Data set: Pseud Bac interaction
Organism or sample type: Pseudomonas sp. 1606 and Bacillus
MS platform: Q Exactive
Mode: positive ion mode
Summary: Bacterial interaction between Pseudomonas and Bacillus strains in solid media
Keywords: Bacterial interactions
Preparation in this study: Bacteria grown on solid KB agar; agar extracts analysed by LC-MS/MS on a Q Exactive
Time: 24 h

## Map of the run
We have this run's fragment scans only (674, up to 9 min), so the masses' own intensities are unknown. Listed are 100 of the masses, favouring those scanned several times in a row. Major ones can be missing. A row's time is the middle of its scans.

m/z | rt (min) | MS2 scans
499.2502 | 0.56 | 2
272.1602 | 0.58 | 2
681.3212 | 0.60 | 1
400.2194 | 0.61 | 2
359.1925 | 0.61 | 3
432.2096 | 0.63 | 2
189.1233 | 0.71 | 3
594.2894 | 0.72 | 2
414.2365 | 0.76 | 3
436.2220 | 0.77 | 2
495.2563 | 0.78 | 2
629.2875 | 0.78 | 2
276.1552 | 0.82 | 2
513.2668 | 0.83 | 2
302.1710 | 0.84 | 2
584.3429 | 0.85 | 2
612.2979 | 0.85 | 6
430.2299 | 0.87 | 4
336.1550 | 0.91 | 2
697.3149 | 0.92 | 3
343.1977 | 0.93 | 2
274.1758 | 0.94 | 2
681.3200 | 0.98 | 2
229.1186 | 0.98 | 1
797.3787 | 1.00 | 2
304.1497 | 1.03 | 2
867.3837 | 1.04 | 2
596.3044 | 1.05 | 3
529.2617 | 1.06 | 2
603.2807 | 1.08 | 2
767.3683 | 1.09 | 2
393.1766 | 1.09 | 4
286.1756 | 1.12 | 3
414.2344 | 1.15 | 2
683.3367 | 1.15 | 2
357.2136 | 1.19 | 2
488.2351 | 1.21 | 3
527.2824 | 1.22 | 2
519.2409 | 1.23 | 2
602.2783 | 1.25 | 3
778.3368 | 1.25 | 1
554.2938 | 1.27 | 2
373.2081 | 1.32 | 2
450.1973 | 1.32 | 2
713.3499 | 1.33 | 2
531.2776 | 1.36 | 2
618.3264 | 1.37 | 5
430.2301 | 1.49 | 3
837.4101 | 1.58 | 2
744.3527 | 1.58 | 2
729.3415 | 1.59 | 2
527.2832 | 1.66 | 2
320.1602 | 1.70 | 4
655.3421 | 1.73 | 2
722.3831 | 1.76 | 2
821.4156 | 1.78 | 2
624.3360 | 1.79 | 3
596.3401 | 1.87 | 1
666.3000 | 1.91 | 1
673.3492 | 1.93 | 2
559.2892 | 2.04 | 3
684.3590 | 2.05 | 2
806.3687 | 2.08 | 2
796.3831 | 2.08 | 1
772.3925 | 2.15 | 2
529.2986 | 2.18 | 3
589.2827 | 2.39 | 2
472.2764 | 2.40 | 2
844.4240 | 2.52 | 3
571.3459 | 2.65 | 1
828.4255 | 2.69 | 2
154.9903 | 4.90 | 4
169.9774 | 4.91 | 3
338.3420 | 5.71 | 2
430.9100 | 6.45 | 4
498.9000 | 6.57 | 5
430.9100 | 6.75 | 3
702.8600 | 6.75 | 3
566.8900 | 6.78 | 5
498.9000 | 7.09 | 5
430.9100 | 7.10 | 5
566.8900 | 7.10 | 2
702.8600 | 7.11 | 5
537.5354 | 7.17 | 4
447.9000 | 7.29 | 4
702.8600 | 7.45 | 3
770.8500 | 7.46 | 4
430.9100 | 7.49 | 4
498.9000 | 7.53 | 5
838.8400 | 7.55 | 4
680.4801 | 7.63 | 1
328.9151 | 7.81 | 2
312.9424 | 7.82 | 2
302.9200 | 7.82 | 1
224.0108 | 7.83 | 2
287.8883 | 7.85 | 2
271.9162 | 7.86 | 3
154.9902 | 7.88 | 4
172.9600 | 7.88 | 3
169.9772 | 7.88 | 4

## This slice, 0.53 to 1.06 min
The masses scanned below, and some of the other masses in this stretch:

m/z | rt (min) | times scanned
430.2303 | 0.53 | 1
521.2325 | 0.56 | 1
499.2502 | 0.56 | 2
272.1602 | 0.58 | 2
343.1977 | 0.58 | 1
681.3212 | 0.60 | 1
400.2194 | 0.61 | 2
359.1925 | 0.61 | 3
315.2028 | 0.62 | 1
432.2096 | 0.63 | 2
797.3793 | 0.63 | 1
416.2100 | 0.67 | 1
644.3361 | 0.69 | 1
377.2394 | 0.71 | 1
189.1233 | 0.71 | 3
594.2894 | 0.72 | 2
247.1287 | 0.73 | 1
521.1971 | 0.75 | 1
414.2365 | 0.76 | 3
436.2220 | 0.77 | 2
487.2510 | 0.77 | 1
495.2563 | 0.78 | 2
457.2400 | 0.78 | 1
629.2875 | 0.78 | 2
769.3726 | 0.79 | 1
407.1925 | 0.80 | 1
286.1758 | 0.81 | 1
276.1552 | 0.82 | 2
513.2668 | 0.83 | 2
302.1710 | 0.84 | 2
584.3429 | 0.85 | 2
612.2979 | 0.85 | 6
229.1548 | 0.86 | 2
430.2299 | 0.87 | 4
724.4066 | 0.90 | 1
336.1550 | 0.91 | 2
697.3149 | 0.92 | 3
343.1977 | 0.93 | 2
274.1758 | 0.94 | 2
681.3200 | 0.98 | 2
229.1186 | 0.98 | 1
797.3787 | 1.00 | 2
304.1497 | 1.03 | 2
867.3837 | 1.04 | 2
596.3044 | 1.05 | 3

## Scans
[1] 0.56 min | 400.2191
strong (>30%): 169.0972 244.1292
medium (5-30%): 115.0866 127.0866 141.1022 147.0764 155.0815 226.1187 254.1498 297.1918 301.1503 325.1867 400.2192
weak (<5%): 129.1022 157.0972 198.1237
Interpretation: Assigned product ions: 244.1292 C10H18N3O4+, 169.0972 C8H13N2O2+. Ion C17H30N5O6+, likely [M+H]+ of C17H29N5O6; structure open. Class: Polypeptides.
Structure candidates for C17H29N5O6 [M+H]+, most likely first:
  0.23 CC(NC(=O)C1CCCN1C(=O)CNC(=O)C(N)C(C)C)C(=O)NCC(=O)O (in silico)
  0.77 not listed

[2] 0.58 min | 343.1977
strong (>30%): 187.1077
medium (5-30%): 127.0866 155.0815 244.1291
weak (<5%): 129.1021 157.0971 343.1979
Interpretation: Fragment formulas: 244.1291 C10H18N3O4+, 187.1077 C8H15N2O3+, 155.0815 C7H11N2O2+, 127.0866 C6H11N2O+. Ion C15H27N4O5+, likely [M+H]+ of C15H26N4O5; structure open. Class: Polypeptides.
Structure candidates for C15H26N4O5 [M+H]+, most likely first:
  0.22 CC(NC(=O)C1CCCN1C(=O)CNC(=O)C(N)C(C)C)C(=O)O (in silico)
  0.78 not listed

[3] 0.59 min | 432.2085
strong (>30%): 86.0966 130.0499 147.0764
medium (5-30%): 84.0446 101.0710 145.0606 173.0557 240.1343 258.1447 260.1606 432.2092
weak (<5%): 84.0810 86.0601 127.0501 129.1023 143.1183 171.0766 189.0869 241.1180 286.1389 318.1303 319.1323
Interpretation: Assigned product ions: 147.0764 C5H11N2O3+, 130.0499 C5H8NO3+, 86.0966 C5H12N+. Ion C17H30N5O8+, likely [M+H]+ of C17H29N5O8; structure open.

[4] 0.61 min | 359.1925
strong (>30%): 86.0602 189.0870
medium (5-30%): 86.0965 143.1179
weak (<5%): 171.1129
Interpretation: Assigned product ions: 189.0870 C7H13N2O4+, 86.0602 C4H8NO+. Ion C15H27N4O6+, likely [M+H]+ of C15H26N4O6; structure open. Class: Carboxylic acids and derivatives.
Structure candidates for C15H26N4O6 [M+H]+, most likely first:
  0.10 CC(C)CC(NC(=O)CN)C(=O)N1CC(O)CC1C(=O)NCC(=O)O (in silico)
  0.04 CCC(C)C(NC(=O)CN)C(=O)N1CC(O)CC1C(=O)NCC(=O)O (in silico)
  0.86 not listed

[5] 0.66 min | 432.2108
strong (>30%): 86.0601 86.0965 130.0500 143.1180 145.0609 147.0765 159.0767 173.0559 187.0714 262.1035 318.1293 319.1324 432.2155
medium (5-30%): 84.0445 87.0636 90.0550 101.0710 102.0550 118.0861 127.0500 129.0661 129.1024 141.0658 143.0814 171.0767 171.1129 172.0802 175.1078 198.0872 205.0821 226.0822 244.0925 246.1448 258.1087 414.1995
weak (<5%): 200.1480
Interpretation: Precursor loses H2O to 414.1995. Low-mass fragments fit 147.0765 C5H11N2O3+, 145.0609 C5H9N2O3+, 143.1180 C7H15N2O+, 86.0965 C5H12N+, 86.0601 C4H8NO+. Formula candidates: C22H30N3O6+, score 0.10.

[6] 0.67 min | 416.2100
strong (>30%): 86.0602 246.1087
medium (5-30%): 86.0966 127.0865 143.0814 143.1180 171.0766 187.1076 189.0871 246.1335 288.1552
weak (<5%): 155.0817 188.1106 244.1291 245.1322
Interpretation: Low-mass fragments fit 143.1180 C7H15N2O+, 143.0814 C6H11N2O2+, 86.0966 C5H12N+, 86.0602 C4H8NO+.

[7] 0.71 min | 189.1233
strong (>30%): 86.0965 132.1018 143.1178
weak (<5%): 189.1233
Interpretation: Assigned ions: 143.1178 C7H15N2O+, 132.1018 C6H14NO2+, 86.0965 C5H12N+. Composition C8H17N2O3+; not identified further. Class: Carboxylic acids and derivatives.

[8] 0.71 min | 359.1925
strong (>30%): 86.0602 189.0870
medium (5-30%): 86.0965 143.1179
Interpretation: Assigned ions: 189.0870 C7H13N2O4+, 143.1179 C7H15N2O+, 86.0602 C4H8NO+. Ion C15H27N4O6+, likely [M+H]+ of C15H26N4O6; structure open.
Structure candidates for C15H26N4O6 [M+H]+, most likely first:
  0.10 CC(C)CC(NC(=O)CN)C(=O)N1CC(O)CC1C(=O)NCC(=O)O (in silico)
  0.04 CCC(C)C(NC(=O)CN)C(=O)N1CC(O)CC1C(=O)NCC(=O)O (in silico)
  0.86 not listed

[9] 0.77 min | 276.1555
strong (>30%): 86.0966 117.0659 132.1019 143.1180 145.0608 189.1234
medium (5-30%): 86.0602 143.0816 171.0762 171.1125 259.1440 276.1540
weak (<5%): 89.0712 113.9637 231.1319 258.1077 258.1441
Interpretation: Peaks explained: 132.1019 C6H14NO2+, 86.0966 C5H12N+. Ion C11H22N3O5+, likely [M+H]+ of C11H21N3O5; structure open. Class: Carboxylic acids and derivatives.
Structure candidates for C11H21N3O5 [M+H]+, most likely first:
  0.28 Ser-Gly-Leu, CC(C)CC(NC(=O)CNC(=O)C(N)CO)C(=O)O
  0.09 Ser-Gly-Ile, CCC(C)C(NC(=O)CNC(=O)C(N)CO)C(=O)O
  0.63 not listed

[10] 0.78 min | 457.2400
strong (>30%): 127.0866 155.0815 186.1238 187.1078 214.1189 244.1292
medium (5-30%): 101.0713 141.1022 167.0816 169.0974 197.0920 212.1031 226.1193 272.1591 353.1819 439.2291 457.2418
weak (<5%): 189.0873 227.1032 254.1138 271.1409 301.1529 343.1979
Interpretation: Ion C19H33N6O7+, likely [M+H]+ of C19H32N6O7; structure open. This scan alone may not settle the call.
Structure candidates for C19H32N6O7 [M+H]+, most likely first:
  0.13 CC(C)C(NC(=O)C1CCCN1C(=O)CNC(=O)C(N)CCC(N)=O)C(=O)NCC(=O)O (in silico)
  0.87 not listed

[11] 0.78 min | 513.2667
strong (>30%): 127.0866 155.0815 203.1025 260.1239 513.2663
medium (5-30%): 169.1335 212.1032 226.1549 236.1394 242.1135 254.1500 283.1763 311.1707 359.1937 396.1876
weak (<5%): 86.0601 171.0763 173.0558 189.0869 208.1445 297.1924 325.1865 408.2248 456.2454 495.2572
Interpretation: Assigned ions: 260.1239 C10H18N3O5+, 242.1135 C10H16N3O4+, 236.1394 C12H18N3O2+, 203.1025 C8H15N2O4+, 155.0815 C7H11N2O2+, 127.0866 C6H11N2O+. Likely CC(C)C(NC(=O)C1CCCN1C(=O)CN)C(=O)NCC(=O)N1CCCC1C(=O)NC(CO)C(=O)O or a close isomer (C22H36N6O8, [M+H]+). Class: Polypeptides.

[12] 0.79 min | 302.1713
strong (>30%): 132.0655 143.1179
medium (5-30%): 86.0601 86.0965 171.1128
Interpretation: Peaks explained: 171.1128 C8H15N2O2+, 143.1179 C7H15N2O+, 132.0655 C5H10NO3+, 86.0965 C5H12N+, 86.0601 C4H8NO+. Ion C13H24N3O5+, likely [M+H]+ of C13H23N3O5; structure open. Class: Carboxylic acids and derivatives.
Structure candidates for C13H23N3O5 [M+H]+, most likely first:
  0.27 CC(C)CC(NC(=O)CN)C(=O)N1CC(O)CC1C(=O)O
  0.06 CCC(C)C(NC(=O)CN)C(=O)N1CC(O)CC1C(=O)O (in silico)
  0.67 not listed

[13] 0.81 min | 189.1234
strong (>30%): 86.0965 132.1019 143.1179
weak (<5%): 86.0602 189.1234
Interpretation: Assigned ions: 143.1179 C7H15N2O+, 132.1019 C6H14NO2+, 86.0965 C5H12N+. Composition C8H17N2O3+; not identified further. Class: Carboxylic acids and derivatives.

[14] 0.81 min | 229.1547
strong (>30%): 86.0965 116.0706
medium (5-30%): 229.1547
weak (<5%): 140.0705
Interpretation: Assigned ions: 140.0705 C7H10NO2+, 116.0706 C5H10NO2+, 86.0965 C5H12N+. Ion C11H21N2O3+, likely [M+H]+ of C11H20N2O3; structure open. Class: Carboxylic acids and derivatives.
Structure candidates for C11H20N2O3 [M+H]+, most likely first:
  0.18 H-Ile-Pro-OH, CCC(C)C(N)C(=O)N1CCCC1C(=O)O
  0.14 Leucylproline, CC(C)CC(N)C(=O)N1CCCC1C(=O)O
  0.68 not listed

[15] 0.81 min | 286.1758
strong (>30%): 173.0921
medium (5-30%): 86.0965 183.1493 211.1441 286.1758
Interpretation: Fragments: 183.1493 C10H19N2O+, 173.0921 C7H13N2O3+, 86.0965 C5H12N+. Ion C13H24N3O4+, likely [M+H]+ of C13H23N3O4; structure open. Class: Carboxylic acids and derivatives.

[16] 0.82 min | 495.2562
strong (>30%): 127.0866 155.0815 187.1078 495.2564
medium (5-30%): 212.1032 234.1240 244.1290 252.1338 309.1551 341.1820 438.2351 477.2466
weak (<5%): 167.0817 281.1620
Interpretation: Comes out with scan 11, and together they fit one molecule, C22H36N6O8, as [M+H]+ there and [M+H-H2O]+ here. That would make the ion C22H35N6O7+.
Structure candidates for C22H34N6O7 [M+H]+, most likely first:
  0.20 CC(NC(=O)C1CCCN1C(=O)CNC(=O)C1CCCN1C(=O)C1CCCN1C(=O)CN)C(=O)O (in silico)
  0.80 not listed

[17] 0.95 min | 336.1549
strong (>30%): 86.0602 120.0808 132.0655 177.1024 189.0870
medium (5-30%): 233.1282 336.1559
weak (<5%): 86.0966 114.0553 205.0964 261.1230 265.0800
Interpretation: Peaks explained: 189.0870 C7H13N2O4+, 132.0655 C5H10NO3+, 120.0808 C8H10N+. Ion C16H22N3O5+, likely [M+H]+ of C16H21N3O5; structure open. Class: Carboxylic acids and derivatives.
Structure candidates for C16H21N3O5 [M+H]+, most likely first:
  0.21 NC(Cc1ccccc1)C(=O)NCC(=O)N1CC(O)CC1C(=O)O (in silico)
  0.79 not listed

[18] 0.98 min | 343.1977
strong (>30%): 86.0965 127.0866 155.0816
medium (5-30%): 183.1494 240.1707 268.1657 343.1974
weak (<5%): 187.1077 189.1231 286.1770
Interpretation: Fragment formulas: 155.0816 C7H11N2O2+, 127.0866 C6H11N2O+. Ion C15H27N4O5+, likely [M+H]+ of C15H26N4O5; structure open. Class: Polypeptides.
Structure candidates for C15H26N4O5 [M+H]+, most likely first:
  0.11 CC(C)CC(NC(=O)C1CCCN1C(=O)CN)C(=O)NCC(=O)O (in silico)
  0.89 not listed

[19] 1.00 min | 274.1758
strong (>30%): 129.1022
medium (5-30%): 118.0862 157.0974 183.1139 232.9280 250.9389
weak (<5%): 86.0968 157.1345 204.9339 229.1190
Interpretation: Assigned ions: 157.0974 C7H13N2O2+, 129.1022 C6H13N2O+. Ion C12H24N3O4+, likely [M+H]+ of C12H23N3O4; structure open.
Structure candidates for C12H23N3O4 [M+H]+, most likely first:
  0.23 Gly-Val-Val, CC(C)C(NC(=O)C(NC(=O)CN)C(C)C)C(=O)O
  0.77 not listed

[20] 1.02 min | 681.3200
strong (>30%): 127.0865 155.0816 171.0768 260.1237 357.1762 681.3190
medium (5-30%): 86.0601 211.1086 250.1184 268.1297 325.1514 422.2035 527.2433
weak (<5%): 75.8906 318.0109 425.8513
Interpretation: Fragments: 260.1237 C10H18N3O5+, 127.0865 C6H11N2O+. Ion C29H45N8O11+, likely [M+H]+ of C29H44N8O11; structure open.
Structure candidates for C29H44N8O11 [M+H]+, most likely first:
  0.16 CC(NC(=O)CNC(=O)C1CC(O)CN1C(=O)C1CCCN1C(=O)CNC(=O)C1CC(O)CN1C(=O)C1CCCN1C(=O)CN)C(=O)O (in silico)
  0.84 not listed

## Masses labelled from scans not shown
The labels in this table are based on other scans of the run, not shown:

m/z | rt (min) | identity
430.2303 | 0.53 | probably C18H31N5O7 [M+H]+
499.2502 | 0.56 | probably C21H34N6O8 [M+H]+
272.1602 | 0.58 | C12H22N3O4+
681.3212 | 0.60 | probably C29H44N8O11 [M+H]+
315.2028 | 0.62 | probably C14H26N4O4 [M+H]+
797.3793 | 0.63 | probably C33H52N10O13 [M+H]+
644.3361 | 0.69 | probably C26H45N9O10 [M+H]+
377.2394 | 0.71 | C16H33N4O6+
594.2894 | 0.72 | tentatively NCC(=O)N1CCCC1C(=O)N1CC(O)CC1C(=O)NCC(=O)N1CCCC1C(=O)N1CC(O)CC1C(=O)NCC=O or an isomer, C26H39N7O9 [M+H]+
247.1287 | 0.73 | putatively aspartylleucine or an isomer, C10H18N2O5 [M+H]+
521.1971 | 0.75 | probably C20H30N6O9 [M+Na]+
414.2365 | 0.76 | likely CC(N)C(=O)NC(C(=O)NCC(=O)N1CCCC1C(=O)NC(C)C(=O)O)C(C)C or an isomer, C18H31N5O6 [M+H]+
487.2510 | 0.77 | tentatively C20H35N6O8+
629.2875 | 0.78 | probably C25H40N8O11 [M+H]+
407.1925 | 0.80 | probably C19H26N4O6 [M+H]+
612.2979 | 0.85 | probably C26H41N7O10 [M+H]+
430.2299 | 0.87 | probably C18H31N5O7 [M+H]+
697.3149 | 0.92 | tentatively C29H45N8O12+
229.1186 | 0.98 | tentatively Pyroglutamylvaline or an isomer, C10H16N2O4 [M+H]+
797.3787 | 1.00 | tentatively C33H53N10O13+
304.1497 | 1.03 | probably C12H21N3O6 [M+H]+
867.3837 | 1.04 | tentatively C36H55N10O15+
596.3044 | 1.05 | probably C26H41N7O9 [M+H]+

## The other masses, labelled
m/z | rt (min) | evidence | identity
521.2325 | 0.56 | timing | probably [M+Na]+ of the molecule that gives 499.2502 (C21H34N6O8)
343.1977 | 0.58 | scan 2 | probably C15H26N4O5 [M+H]+
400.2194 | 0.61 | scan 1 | probably C17H29N5O6 [M+H]+
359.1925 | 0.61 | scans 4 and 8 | probably C15H26N4O6 [M+H]+
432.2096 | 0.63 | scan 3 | probably C17H29N5O8 [M+H]+
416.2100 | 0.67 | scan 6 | unassigned
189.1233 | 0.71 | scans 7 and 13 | C8H17N2O3+
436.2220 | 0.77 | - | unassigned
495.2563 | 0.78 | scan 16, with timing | probably [M+H-H2O]+ of the molecule that gives 513.2668 (C22H36N6O8)
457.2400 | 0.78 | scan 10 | probably C19H32N6O7 [M+H]+
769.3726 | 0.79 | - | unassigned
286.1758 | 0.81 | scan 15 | probably C13H23N3O4 [M+H]+
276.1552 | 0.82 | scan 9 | probably C11H21N3O5 [M+H]+
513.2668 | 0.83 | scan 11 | likely CC(C)C(NC(=O)C1CCCN1C(=O)CN)C(=O)NCC(=O)N1CCCC1C(=O)NC(CO)C(=O)O or an isomer, C22H36N6O8 [M+H]+
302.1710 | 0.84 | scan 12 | probably C13H23N3O5 [M+H]+
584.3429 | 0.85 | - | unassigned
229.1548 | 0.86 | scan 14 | probably C11H20N2O3 [M+H]+
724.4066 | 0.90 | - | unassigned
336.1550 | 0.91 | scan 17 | probably C16H21N3O5 [M+H]+
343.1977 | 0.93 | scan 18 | probably C15H26N4O5 [M+H]+
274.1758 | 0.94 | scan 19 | probably C12H23N3O4 [M+H]+
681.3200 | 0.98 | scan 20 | probably C29H44N8O11 [M+H]+

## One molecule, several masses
- At 0.56 min, 2 masses probably come from one molecule, C21H34N6O8: 499.2502 [M+H]+ and 521.2325 [M+Na]+.
- At 0.83 min, 2 masses probably come from one molecule, likely CC(C)C(NC(=O)C1CCCN1C(=O)CN)C(=O)NCC(=O)N1CCCC1C(=O)NC(CO)C(=O)O or an isomer (C22H36N6O8): 513.2668 [M+H]+ and 495.2563 [M+H-H2O]+.